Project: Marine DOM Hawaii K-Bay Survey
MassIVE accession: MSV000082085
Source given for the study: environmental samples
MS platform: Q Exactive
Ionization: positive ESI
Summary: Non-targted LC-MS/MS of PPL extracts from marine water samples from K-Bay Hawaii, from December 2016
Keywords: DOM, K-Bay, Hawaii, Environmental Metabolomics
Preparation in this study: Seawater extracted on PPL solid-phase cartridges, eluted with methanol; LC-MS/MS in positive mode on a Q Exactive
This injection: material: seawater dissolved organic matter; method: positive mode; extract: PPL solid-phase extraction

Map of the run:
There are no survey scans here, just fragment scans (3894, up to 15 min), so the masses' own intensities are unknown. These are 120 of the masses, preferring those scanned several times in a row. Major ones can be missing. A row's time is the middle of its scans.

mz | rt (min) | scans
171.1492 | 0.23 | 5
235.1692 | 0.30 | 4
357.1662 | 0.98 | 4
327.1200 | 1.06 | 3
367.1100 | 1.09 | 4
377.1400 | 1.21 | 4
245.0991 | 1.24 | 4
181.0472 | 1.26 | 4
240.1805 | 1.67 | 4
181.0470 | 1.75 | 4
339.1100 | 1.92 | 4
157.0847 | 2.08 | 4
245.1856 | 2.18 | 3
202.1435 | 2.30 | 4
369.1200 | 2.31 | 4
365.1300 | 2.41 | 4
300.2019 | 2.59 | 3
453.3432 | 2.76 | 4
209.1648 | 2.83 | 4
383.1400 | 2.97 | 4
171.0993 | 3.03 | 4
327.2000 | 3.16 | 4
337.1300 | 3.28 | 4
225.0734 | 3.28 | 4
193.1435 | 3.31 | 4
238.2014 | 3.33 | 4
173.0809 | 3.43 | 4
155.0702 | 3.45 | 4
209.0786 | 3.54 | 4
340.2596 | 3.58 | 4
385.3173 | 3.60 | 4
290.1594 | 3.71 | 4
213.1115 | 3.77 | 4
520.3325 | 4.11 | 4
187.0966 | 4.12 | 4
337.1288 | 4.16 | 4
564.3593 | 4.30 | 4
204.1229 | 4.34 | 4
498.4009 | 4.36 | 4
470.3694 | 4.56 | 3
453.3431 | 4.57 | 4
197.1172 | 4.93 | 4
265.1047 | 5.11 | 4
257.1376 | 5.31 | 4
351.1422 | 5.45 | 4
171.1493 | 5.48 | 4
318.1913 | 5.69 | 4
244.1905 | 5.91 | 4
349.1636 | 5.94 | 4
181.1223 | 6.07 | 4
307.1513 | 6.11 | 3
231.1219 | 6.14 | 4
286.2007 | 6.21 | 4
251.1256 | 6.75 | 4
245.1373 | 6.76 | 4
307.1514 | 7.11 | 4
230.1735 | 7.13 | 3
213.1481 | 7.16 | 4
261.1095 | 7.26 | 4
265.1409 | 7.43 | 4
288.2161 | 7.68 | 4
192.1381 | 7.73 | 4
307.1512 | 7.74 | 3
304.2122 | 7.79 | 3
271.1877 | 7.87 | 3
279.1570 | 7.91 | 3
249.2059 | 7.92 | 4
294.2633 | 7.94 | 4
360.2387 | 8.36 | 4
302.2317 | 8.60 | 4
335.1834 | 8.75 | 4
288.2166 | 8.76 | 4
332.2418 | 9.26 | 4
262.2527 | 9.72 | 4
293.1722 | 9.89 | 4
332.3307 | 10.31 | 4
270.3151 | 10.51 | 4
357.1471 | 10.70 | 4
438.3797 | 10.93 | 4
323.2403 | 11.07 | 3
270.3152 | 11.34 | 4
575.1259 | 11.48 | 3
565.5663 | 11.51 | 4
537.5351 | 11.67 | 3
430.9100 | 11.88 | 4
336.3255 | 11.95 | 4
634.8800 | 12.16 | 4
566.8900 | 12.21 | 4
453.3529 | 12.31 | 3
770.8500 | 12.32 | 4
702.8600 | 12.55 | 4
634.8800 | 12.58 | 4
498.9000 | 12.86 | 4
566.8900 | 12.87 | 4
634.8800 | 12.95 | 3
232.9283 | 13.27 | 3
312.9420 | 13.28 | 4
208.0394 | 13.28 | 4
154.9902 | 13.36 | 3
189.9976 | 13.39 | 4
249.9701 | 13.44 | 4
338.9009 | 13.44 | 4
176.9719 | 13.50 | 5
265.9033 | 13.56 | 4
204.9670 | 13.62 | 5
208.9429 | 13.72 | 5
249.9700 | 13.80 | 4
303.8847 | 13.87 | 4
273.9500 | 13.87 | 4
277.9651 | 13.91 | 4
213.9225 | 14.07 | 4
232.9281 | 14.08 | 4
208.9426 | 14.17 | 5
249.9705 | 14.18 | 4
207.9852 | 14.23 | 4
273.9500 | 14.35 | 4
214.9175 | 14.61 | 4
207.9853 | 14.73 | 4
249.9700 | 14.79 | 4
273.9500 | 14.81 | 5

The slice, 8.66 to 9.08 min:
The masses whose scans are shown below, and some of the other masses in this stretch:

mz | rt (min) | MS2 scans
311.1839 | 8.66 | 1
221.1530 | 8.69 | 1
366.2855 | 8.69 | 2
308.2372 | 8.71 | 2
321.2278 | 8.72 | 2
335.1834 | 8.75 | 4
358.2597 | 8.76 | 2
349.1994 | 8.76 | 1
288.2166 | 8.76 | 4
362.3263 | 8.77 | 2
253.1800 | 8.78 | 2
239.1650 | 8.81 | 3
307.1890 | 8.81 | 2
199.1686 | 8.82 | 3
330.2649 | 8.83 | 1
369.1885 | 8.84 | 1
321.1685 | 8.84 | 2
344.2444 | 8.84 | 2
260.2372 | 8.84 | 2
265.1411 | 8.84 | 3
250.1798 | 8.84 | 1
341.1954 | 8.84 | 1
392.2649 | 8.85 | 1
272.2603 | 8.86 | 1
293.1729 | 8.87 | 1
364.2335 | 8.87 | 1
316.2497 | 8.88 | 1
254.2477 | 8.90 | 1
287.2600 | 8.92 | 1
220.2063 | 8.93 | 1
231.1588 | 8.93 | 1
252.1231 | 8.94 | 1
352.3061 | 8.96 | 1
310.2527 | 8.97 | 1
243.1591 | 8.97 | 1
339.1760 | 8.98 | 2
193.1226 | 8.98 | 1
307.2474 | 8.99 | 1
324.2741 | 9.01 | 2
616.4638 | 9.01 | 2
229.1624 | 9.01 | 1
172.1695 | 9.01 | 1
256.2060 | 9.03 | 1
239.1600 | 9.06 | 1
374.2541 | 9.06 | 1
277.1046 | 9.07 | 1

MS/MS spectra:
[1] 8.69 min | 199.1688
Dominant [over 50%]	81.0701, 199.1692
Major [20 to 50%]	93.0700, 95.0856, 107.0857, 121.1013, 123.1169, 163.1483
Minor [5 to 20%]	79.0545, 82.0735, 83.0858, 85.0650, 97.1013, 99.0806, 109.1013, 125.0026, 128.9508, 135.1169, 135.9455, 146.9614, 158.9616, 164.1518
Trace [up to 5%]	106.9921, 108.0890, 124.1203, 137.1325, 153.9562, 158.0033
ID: The ion is C12H23O2+.
Fragment ions: 79.0545: C6H7+ | 81.0701: C6H9+ | 83.0858: C6H11+ | 85.0650: C5H9O+ | 93.0700: C7H9+ | 95.0856: C7H11+ | 97.1013: C7H13+ | 99.0806: C6H11O+ | 107.0857: C8H11+ | 109.1013: C8H13+ loss of C4H10O2 | 121.1013: C9H13+ | 123.1169: C9H15+ loss of C3H8O2 | 135.1169: C10H15+ | 137.1325: C10H17+ loss of C2H6O2 | 163.1483: C12H19+ loss of 2 H2O | 199.1692: precursor

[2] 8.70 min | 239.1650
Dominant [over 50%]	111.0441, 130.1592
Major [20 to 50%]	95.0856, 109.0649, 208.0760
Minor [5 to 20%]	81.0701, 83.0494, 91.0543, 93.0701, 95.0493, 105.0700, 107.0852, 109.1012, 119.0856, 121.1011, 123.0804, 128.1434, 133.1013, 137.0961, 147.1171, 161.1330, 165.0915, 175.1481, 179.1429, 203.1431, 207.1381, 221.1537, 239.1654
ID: Best ion formula, uncertain: C14H23O3+.
Fragment ions: 81.0701: C6H9+ | 83.0494: C5H7O+ | 91.0543: C7H7+ | 93.0701: C7H9+ | 95.0493: C6H7O+ | 95.0856: C7H11+ | 105.0700: C8H9+ | 107.0852: C8H11+ | 109.0649: C7H9O+ | 109.1012: C8H13+ | 111.0441: C6H7O2+ | 119.0856: C9H11+ | 121.1011: C9H13+ | 123.0804: C8H11O+ | 133.1013: C10H13+ | 137.0961: C9H13O+ | 147.1171: C11H15+ loss of C3H8O3 | 161.1330: C12H17+ loss of C2H6O3 | 165.0915: C10H13O2+ loss of C4H10O | 175.1481: C13H19+ loss of CH2O2 + H2O | 179.1429: C12H19O+ loss of C2H4O2 | 203.1431: C14H19O+ loss of 2 H2O | 207.1381: C13H19O2+ loss of CH4O | 221.1537: C14H21O2+ loss of H2O | 239.1654: precursor

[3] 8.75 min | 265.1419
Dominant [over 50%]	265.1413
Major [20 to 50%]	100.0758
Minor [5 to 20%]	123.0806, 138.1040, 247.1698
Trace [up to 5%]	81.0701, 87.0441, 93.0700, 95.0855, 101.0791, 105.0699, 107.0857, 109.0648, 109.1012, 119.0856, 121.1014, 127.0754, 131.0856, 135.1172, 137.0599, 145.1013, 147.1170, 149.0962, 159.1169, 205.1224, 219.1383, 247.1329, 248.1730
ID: By mass alone: 159.1169 C12H15+, 147.1170 C11H15+, 145.1013 C11H13+, 135.1172 C10H15+, 131.0856 C10H11+, 121.1014 C9H13+, 119.0856 C9H11+, 109.1012 C8H13+, 107.0857 C8H11+, 105.0699 C8H9+, 95.0855 C7H11+, 93.0700 C7H9+, 87.0441 C4H7O2+, 81.0701 C6H9+.

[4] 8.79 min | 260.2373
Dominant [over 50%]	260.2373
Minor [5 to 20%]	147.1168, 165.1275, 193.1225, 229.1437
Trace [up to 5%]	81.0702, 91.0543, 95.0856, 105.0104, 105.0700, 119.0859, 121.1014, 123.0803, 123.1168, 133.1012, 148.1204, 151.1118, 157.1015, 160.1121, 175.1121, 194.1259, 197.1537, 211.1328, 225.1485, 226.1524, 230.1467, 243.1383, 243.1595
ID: By mass alone: 160.1121 C11H14N+, 147.1168 C11H15+, 133.1012 C10H13+, 123.1168 C9H15+, 121.1014 C9H13+, 119.0859 C9H11+, 105.0700 C8H9+, 95.0856 C7H11+, 91.0543 C7H7+, 81.0702 C6H9+.

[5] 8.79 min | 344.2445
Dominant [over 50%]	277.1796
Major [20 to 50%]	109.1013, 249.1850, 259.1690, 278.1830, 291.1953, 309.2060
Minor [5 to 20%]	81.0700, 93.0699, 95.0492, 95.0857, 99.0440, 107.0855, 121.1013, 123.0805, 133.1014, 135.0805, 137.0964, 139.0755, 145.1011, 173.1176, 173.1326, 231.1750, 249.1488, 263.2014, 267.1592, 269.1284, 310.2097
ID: Ion C18H34NO5+, likely [M+NH4]+ of C18H30O5; structure open.
Fragment ions: 81.0700: C6H9+ | 93.0699: C7H9+ | 95.0492: C6H7O+ | 95.0857: C7H11+ | 99.0440: C5H7O2+ | 107.0855: C8H11+ | 109.1013: C8H13+ | 121.1013: C9H13+ | 123.0805: C8H11O+ | 133.1014: C10H13+ | 135.0805: C9H11O+ | 137.0964: C9H13O+ | 139.0755: C8H11O2+ | 145.1011: C11H13+ | 173.1176: C9H17O3+ | 173.1326: C13H17+ | 231.1750: C16H23O+ | 249.1488: C15H21O3+ | 249.1850: C16H25O2+ | 259.1690: C17H23O2+ | 263.2014: C17H27O2+ | 267.1592: C15H23O4+ | 277.1796: C17H25O3+ | 291.1953: C18H27O3+ loss of 2 H2O + NH3 | 309.2060: C18H29O4+ loss of H2O + NH3

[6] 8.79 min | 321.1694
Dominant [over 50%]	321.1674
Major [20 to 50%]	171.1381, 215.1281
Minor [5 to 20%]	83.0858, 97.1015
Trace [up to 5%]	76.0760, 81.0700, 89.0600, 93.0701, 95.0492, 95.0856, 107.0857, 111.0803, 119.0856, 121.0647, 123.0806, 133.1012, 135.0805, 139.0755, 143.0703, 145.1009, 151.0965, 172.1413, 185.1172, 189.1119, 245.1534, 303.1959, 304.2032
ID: Ranked ion formulas (unconfirmed): C18H25O5+, score 0.61. The first would be C18H24O5 as [M+H]+. Under C18H25O5+: fragment formulas: 245.1534 C16H21O2+, 215.1281 C11H19O4+, 189.1119 C9H17O4+, 185.1172 C10H17O3+, 171.1381 C10H19O2+, 151.0965 C6H15O4+, 145.1009 C11H13+, 143.0703 C7H11O3+, 139.0755 C8H11O2+, 135.0805 C9H11O+, 133.1012 C10H13+, 123.0806 C8H11O+, 121.0647 C8H9O+, 119.0856 C9H11+, 111.0803 C7H11O+, 107.0857 C8H11+, 97.1015 C7H13+, 95.0856 C7H11+, 95.0492 C6H7O+, 93.0701 C7H9+, 83.0858 C6H11+, 81.0700 C6H9+.

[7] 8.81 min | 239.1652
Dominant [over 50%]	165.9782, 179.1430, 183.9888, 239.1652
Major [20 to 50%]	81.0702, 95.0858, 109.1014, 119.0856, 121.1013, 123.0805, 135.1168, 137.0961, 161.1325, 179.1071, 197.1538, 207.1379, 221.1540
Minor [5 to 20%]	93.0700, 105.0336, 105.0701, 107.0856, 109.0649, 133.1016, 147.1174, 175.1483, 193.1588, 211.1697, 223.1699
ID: Best ion formula, uncertain: C14H23O3+.
Fragment ions: 81.0702: C6H9+ | 93.0700: C7H9+ | 95.0858: C7H11+ | 105.0336: C7H5O+ | 105.0701: C8H9+ | 107.0856: C8H11+ | 109.0649: C7H9O+ | 109.1014: C8H13+ | 119.0856: C9H11+ | 121.1013: C9H13+ | 123.0805: C8H11O+ | 133.1016: C10H13+ | 135.1168: C10H15+ | 137.0961: C9H13O+ | 147.1174: C11H15+ loss of C3H8O3 | 161.1325: C12H17+ loss of C2H6O3 | 175.1483: C13H19+ loss of CH2O2 + H2O | 179.1071: C11H15O2+ loss of C3H8O | 179.1430: C12H19O+ loss of C2H4O2 | 193.1588: C13H21O+ loss of CH2O2 | 197.1538: C12H21O2+ loss of C2H2O | 207.1379: C13H19O2+ loss of CH4O | 211.1697: C13H23O2+ loss of CO | 221.1540: C14H21O2+ loss of H2O | 239.1652: precursor

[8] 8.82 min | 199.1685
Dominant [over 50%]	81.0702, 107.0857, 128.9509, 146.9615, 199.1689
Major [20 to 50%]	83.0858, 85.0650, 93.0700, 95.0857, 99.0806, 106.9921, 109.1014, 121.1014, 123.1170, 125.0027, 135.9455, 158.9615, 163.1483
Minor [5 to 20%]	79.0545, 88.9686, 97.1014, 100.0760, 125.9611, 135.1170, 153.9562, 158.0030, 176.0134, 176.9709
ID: Best ion formula, uncertain: C12H23O2+. A better scan would help confirm this.
Fragment ions: 79.0545: C6H7+ | 81.0702: C6H9+ | 83.0858: C6H11+ | 85.0650: C5H9O+ | 93.0700: C7H9+ | 95.0857: C7H11+ | 97.1014: C7H13+ | 99.0806: C6H11O+ | 107.0857: C8H11+ | 109.1014: C8H13+ loss of C4H10O2 | 121.1014: C9H13+ | 123.1170: C9H15+ loss of C3H8O2 | 135.1170: C10H15+ | 163.1483: C12H19+ loss of 2 H2O | 199.1689: precursor

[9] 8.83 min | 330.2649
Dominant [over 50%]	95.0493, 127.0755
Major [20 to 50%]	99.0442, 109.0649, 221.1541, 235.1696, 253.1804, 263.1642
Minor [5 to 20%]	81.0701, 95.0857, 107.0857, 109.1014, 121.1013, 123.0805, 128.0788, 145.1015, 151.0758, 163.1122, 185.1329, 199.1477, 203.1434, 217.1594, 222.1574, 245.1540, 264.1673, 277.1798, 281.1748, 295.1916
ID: Ion C18H36NO4+, likely [M+NH4]+ of C18H32O4; structure open.
Fragment ions: 81.0701: C6H9+ | 95.0493: C6H7O+ | 95.0857: C7H11+ | 99.0442: C5H7O2+ | 107.0857: C8H11+ | 109.0649: C7H9O+ | 109.1014: C8H13+ | 121.1013: C9H13+ | 123.0805: C8H11O+ | 127.0755: C7H11O2+ | 145.1015: C11H13+ | 151.0758: C9H11O2+ | 163.1122: C11H15O+ | 199.1477: C15H19+ | 217.1594: C15H21O+ | 235.1696: C15H23O2+ | 253.1804: C15H25O3+

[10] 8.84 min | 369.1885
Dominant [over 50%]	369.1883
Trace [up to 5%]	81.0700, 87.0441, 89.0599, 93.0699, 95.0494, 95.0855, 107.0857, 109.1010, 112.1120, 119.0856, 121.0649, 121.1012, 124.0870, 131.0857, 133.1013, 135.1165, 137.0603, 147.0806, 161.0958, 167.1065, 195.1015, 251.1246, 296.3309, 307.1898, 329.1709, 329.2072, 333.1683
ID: Mass differences fit 2 H2O to 333.1683. By mass alone: 135.1165 C10H15+, 133.1013 C10H13+, 131.0857 C10H11+, 121.1012 C9H13+, 119.0856 C9H11+, 112.1120 C7H14N+, 109.1010 C8H13+, 107.0857 C8H11+, 95.0855 C7H11+, 95.0494 C6H7O+, 93.0699 C7H9+, 89.0599 C4H9O2+, 87.0441 C4H7O2+, 81.0700 C6H9+. Commonly read as 89.0599 (polyethylene glycol unit), though other structures fit.

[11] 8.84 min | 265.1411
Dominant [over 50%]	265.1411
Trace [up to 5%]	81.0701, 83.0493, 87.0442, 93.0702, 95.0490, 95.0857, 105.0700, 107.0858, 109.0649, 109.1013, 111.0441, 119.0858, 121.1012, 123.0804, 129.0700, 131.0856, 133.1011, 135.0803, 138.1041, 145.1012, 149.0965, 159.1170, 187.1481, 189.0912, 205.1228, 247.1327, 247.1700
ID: Ranked ion formulas (unconfirmed): C13H22NaO4+, score 0.15. By mass alone: 121.1012 C9H13+, 109.1013 C8H13+, 107.0858 C8H11+, 95.0857 C7H11+, 93.0702 C7H9+, 87.0442 C4H7O2+, 83.0493 C5H7O+, 81.0701 C6H9+.

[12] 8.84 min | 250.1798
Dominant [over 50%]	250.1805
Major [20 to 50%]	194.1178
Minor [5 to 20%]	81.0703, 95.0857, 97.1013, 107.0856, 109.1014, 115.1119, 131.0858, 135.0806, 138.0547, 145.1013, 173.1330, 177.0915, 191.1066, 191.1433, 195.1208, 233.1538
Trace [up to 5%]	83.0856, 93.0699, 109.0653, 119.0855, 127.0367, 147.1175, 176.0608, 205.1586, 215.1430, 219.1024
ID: The ion is C15H24NO2+.
Fragment ions: 81.0703: C6H9+ | 83.0856: C6H11+ | 93.0699: C7H9+ | 95.0857: C7H11+ | 97.1013: C7H13+ | 107.0856: C8H11+ | 109.0653: C7H9O+ | 109.1014: C8H13+ | 115.1119: C7H15O+ | 119.0855: C9H11+ | 131.0858: C10H11+ | 135.0806: C9H11O+ | 138.0547: C7H8NO2+ | 145.1013: C11H13+ | 147.1175: C11H15+ | 173.1330: C13H17+ loss of C2H7NO2 | 177.0915: C11H13O2+ loss of C4H11N | 191.1066: C12H15O2+ loss of C3H9N | 191.1433: C13H19O+ loss of C2H5NO | 194.1178: C11H16NO2+ loss of C4H8 | 205.1586: C14H21O+ loss of CH3NO | 215.1430: C15H19O+ loss of H2O + NH3 | 233.1538: C15H21O2+ loss of NH3 | 250.1805: precursor

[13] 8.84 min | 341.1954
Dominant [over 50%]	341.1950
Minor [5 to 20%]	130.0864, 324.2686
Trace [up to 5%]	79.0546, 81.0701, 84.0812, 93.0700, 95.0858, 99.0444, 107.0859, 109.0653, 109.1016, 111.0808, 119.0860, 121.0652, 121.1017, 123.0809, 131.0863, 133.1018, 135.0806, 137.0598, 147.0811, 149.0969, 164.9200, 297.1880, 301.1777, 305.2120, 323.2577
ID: By mass alone: 149.0969 C10H13O+, 133.1018 C10H13+, 131.0863 C10H11+, 123.0809 C8H11O+, 121.1017 C9H13+, 121.0652 C8H9O+, 119.0860 C9H11+, 111.0808 C7H11O+, 109.1016 C8H13+, 109.0653 C7H9O+, 107.0859 C8H11+, 99.0444 C5H7O2+, 95.0858 C7H11+, 93.0700 C7H9+, 84.0812 C5H10N+, 81.0701 C6H9+, 79.0546 C6H7+. Commonly read as 84.0812 (lysine or pipecolate immonium), though other structures fit.

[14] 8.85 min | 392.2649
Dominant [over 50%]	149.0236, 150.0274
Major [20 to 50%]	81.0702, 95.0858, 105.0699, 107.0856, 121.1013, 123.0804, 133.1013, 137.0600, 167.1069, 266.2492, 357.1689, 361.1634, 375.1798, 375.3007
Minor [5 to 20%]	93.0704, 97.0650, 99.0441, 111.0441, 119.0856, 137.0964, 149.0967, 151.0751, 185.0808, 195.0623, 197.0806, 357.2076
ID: By mass alone: 149.0967 C10H13O+, 137.0964 C9H13O+, 133.1013 C10H13+, 121.1013 C9H13+, 119.0856 C9H11+, 107.0856 C8H11+, 105.0699 C8H9+, 97.0650 C6H9O+, 95.0858 C7H11+, 93.0704 C7H9+, 81.0702 C6H9+.

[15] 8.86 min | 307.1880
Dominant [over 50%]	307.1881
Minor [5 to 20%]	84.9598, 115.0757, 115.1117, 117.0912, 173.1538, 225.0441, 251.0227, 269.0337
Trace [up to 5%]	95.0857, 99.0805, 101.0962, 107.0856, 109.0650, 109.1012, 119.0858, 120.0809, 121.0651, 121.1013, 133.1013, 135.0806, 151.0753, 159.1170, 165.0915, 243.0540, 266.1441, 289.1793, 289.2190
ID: By mass alone: 121.1013 C9H13+, 120.0809 C8H10N+, 117.0912 C6H13O2+, 115.0757 C6H11O2+, 109.1012 C8H13+, 109.0650 C7H9O+, 107.0856 C8H11+, 95.0857 C7H11+. Commonly read as 120.0809 (phenylalanine immonium), though other structures fit.

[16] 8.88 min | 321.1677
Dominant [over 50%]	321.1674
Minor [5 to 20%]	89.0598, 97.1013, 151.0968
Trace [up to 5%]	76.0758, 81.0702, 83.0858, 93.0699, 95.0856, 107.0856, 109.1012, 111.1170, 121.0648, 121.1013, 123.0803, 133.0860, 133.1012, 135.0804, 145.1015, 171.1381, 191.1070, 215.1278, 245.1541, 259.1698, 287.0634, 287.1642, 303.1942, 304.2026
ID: Best ion formula, uncertain: C16H26NaO5+. This ion alone may not settle the call.
Fragment ions: 81.0702: C6H9+ | 83.0858: C6H11+ | 89.0598: C4H9O2+ | 93.0699: C7H9+ | 95.0856: C7H11+ | 97.1013: C7H13+ | 107.0856: C8H11+ | 109.1012: C8H13+ | 111.1170: C8H15+ | 121.0648: C8H9O+ | 121.1013: C9H13+ | 123.0803: C8H11O+ | 133.0860: C6H13O3+ | 133.1012: C10H13+ | 135.0804: C9H11O+ | 145.1015: C11H13+ | 151.0968: C6H15O4+ | 171.1381: C10H19O2+ | 191.1070: C12H15O2+ | 215.1278: C11H19O4+ | 245.1541: C16H21O2+ | 321.1674: precursor

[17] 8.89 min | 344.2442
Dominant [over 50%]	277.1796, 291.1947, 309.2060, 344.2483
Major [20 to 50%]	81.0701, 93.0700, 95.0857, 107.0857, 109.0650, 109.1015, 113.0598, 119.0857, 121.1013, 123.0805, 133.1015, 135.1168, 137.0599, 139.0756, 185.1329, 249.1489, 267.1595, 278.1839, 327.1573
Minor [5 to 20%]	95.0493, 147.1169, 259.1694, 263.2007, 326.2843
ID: Ion C18H34NO5+, likely [M+NH4]+ of C18H30O5; structure open.
Fragment ions: 81.0701: C6H9+ | 93.0700: C7H9+ | 95.0493: C6H7O+ | 95.0857: C7H11+ | 107.0857: C8H11+ | 109.0650: C7H9O+ | 109.1015: C8H13+ | 113.0598: C6H9O2+ | 119.0857: C9H11+ | 121.1013: C9H13+ | 123.0805: C8H11O+ | 133.1015: C10H13+ | 135.1168: C10H15+ | 137.0599: C8H9O2+ | 139.0756: C8H11O2+ | 147.1169: C11H15+ | 185.1329: C14H17+ | 249.1489: C15H21O3+ | 259.1694: C17H23O2+ | 263.2007: C17H27O2+ | 267.1595: C15H23O4+ | 277.1796: C17H25O3+ | 291.1947: C18H27O3+ loss of 2 H2O + NH3 | 309.2060: C18H29O4+ loss of H2O + NH3

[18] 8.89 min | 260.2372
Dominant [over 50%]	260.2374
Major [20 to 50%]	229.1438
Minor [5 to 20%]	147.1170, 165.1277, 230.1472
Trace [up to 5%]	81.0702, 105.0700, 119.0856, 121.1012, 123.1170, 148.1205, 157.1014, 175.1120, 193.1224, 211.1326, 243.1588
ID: By mass alone: 147.1170 C11H15+, 123.1170 C9H15+, 105.0700 C8H9+, 81.0702 C6H9+.

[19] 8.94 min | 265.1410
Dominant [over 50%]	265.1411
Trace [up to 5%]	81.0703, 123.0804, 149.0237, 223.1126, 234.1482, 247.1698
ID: The ion is C13H22NaO4+. This ion alone may not settle the call.

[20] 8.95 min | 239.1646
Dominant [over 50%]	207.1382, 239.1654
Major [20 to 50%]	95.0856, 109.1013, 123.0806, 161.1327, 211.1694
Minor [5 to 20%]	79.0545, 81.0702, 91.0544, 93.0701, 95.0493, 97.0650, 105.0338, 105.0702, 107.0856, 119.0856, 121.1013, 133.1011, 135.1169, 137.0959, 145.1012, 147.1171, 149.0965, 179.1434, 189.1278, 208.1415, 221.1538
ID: The ion is C14H23O3+.
Fragment ions: 79.0545: C6H7+ | 81.0702: C6H9+ | 91.0544: C7H7+ | 93.0701: C7H9+ | 95.0493: C6H7O+ | 95.0856: C7H11+ | 97.0650: C6H9O+ | 105.0338: C7H5O+ | 105.0702: C8H9+ | 107.0856: C8H11+ | 109.1013: C8H13+ | 119.0856: C9H11+ | 121.1013: C9H13+ | 123.0806: C8H11O+ | 133.1011: C10H13+ | 135.1169: C10H15+ | 137.0959: C9H13O+ | 145.1012: C11H13+ | 147.1171: C11H15+ loss of C3H8O3 | 149.0965: C10H13O+ loss of C4H10O2 | 161.1327: C12H17+ loss of C2H6O3 | 179.1434: C12H19O+ loss of C2H4O2 | 189.1278: C13H17O+ | 207.1382: C13H19O2+ loss of CH4O | 211.1694: C13H23O2+ loss of CO | 221.1538: C14H21O2+ loss of H2O | 239.1654: precursor

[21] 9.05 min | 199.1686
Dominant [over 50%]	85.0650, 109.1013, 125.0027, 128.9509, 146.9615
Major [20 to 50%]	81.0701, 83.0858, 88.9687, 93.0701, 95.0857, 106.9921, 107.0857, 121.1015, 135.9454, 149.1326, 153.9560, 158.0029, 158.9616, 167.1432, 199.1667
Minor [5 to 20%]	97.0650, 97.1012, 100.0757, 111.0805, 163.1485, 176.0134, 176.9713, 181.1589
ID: Best ion formula, uncertain: C12H23O2+.
Fragment ions: 81.0701: C6H9+ | 83.0858: C6H11+ | 85.0650: C5H9O+ | 93.0701: C7H9+ | 95.0857: C7H11+ | 97.0650: C6H9O+ | 97.1012: C7H13+ | 107.0857: C8H11+ | 109.1013: C8H13+ loss of C4H10O2 | 111.0805: C7H11O+ loss of C5H12O | 121.1015: C9H13+ | 149.1326: C11H17+ | 163.1485: C12H19+ loss of 2 H2O | 167.1432: C11H19O+ loss of CH4O | 181.1589: C12H21O+ loss of H2O

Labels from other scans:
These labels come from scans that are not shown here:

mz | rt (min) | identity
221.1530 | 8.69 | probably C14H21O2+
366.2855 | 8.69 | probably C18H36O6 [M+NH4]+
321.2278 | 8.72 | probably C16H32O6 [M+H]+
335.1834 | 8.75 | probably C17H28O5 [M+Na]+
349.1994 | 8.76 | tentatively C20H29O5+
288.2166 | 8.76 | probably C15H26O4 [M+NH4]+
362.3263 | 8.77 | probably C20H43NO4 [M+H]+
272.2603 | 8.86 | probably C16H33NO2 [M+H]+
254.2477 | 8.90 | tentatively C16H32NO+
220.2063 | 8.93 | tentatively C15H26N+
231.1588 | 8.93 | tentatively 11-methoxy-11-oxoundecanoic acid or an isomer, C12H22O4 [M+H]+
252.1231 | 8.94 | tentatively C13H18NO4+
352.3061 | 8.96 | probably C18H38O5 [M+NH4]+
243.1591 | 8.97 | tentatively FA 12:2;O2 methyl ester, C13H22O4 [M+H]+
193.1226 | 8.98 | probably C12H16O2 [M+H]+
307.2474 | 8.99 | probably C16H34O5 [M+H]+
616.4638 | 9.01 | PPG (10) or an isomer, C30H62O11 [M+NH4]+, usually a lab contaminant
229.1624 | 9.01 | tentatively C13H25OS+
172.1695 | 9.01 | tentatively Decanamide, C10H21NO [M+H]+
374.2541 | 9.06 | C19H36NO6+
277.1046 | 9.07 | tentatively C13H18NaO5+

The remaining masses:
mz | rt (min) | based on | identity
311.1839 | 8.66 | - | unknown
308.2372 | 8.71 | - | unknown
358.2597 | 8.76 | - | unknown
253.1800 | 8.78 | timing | probably [M+H-H2O]+ of the molecule that gives 288.2166 (C15H26O4)
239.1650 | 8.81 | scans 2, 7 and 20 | tentatively C14H23O3+
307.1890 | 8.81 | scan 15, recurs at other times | unknown (perhaps background, or a peak's tail)
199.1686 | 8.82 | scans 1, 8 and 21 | C12H23O2+
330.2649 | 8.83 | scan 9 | probably C18H32O4 [M+NH4]+
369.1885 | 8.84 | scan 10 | unknown
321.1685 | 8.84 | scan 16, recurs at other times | tentatively C16H26NaO5+ (perhaps background, or a peak's tail)
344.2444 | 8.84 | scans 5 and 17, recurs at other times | probably C18H30O5 [M+NH4]+ (perhaps background, or a peak's tail)
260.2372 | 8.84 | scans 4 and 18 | unknown
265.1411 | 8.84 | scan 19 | probably C13H22NaO4+
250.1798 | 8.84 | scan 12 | C15H24NO2+
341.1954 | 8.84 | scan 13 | unknown
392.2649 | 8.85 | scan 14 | unknown
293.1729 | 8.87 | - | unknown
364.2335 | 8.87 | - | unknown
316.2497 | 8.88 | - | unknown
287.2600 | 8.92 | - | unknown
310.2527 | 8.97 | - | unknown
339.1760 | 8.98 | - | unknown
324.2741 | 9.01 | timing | probably [M+NH4]+ of the molecule that gives 307.2474 (C16H34O5)
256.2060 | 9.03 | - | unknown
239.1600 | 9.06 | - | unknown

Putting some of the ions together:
- At 8.76 min, 2 masses probably come from one molecule, C15H26O4: 288.2166 [M+NH4]+ and 253.1800 [M+H-H2O]+.
- At 8.99 min, 2 masses probably come from one molecule, C16H34O5: 307.2474 [M+H]+ and 324.2741 [M+NH4]+.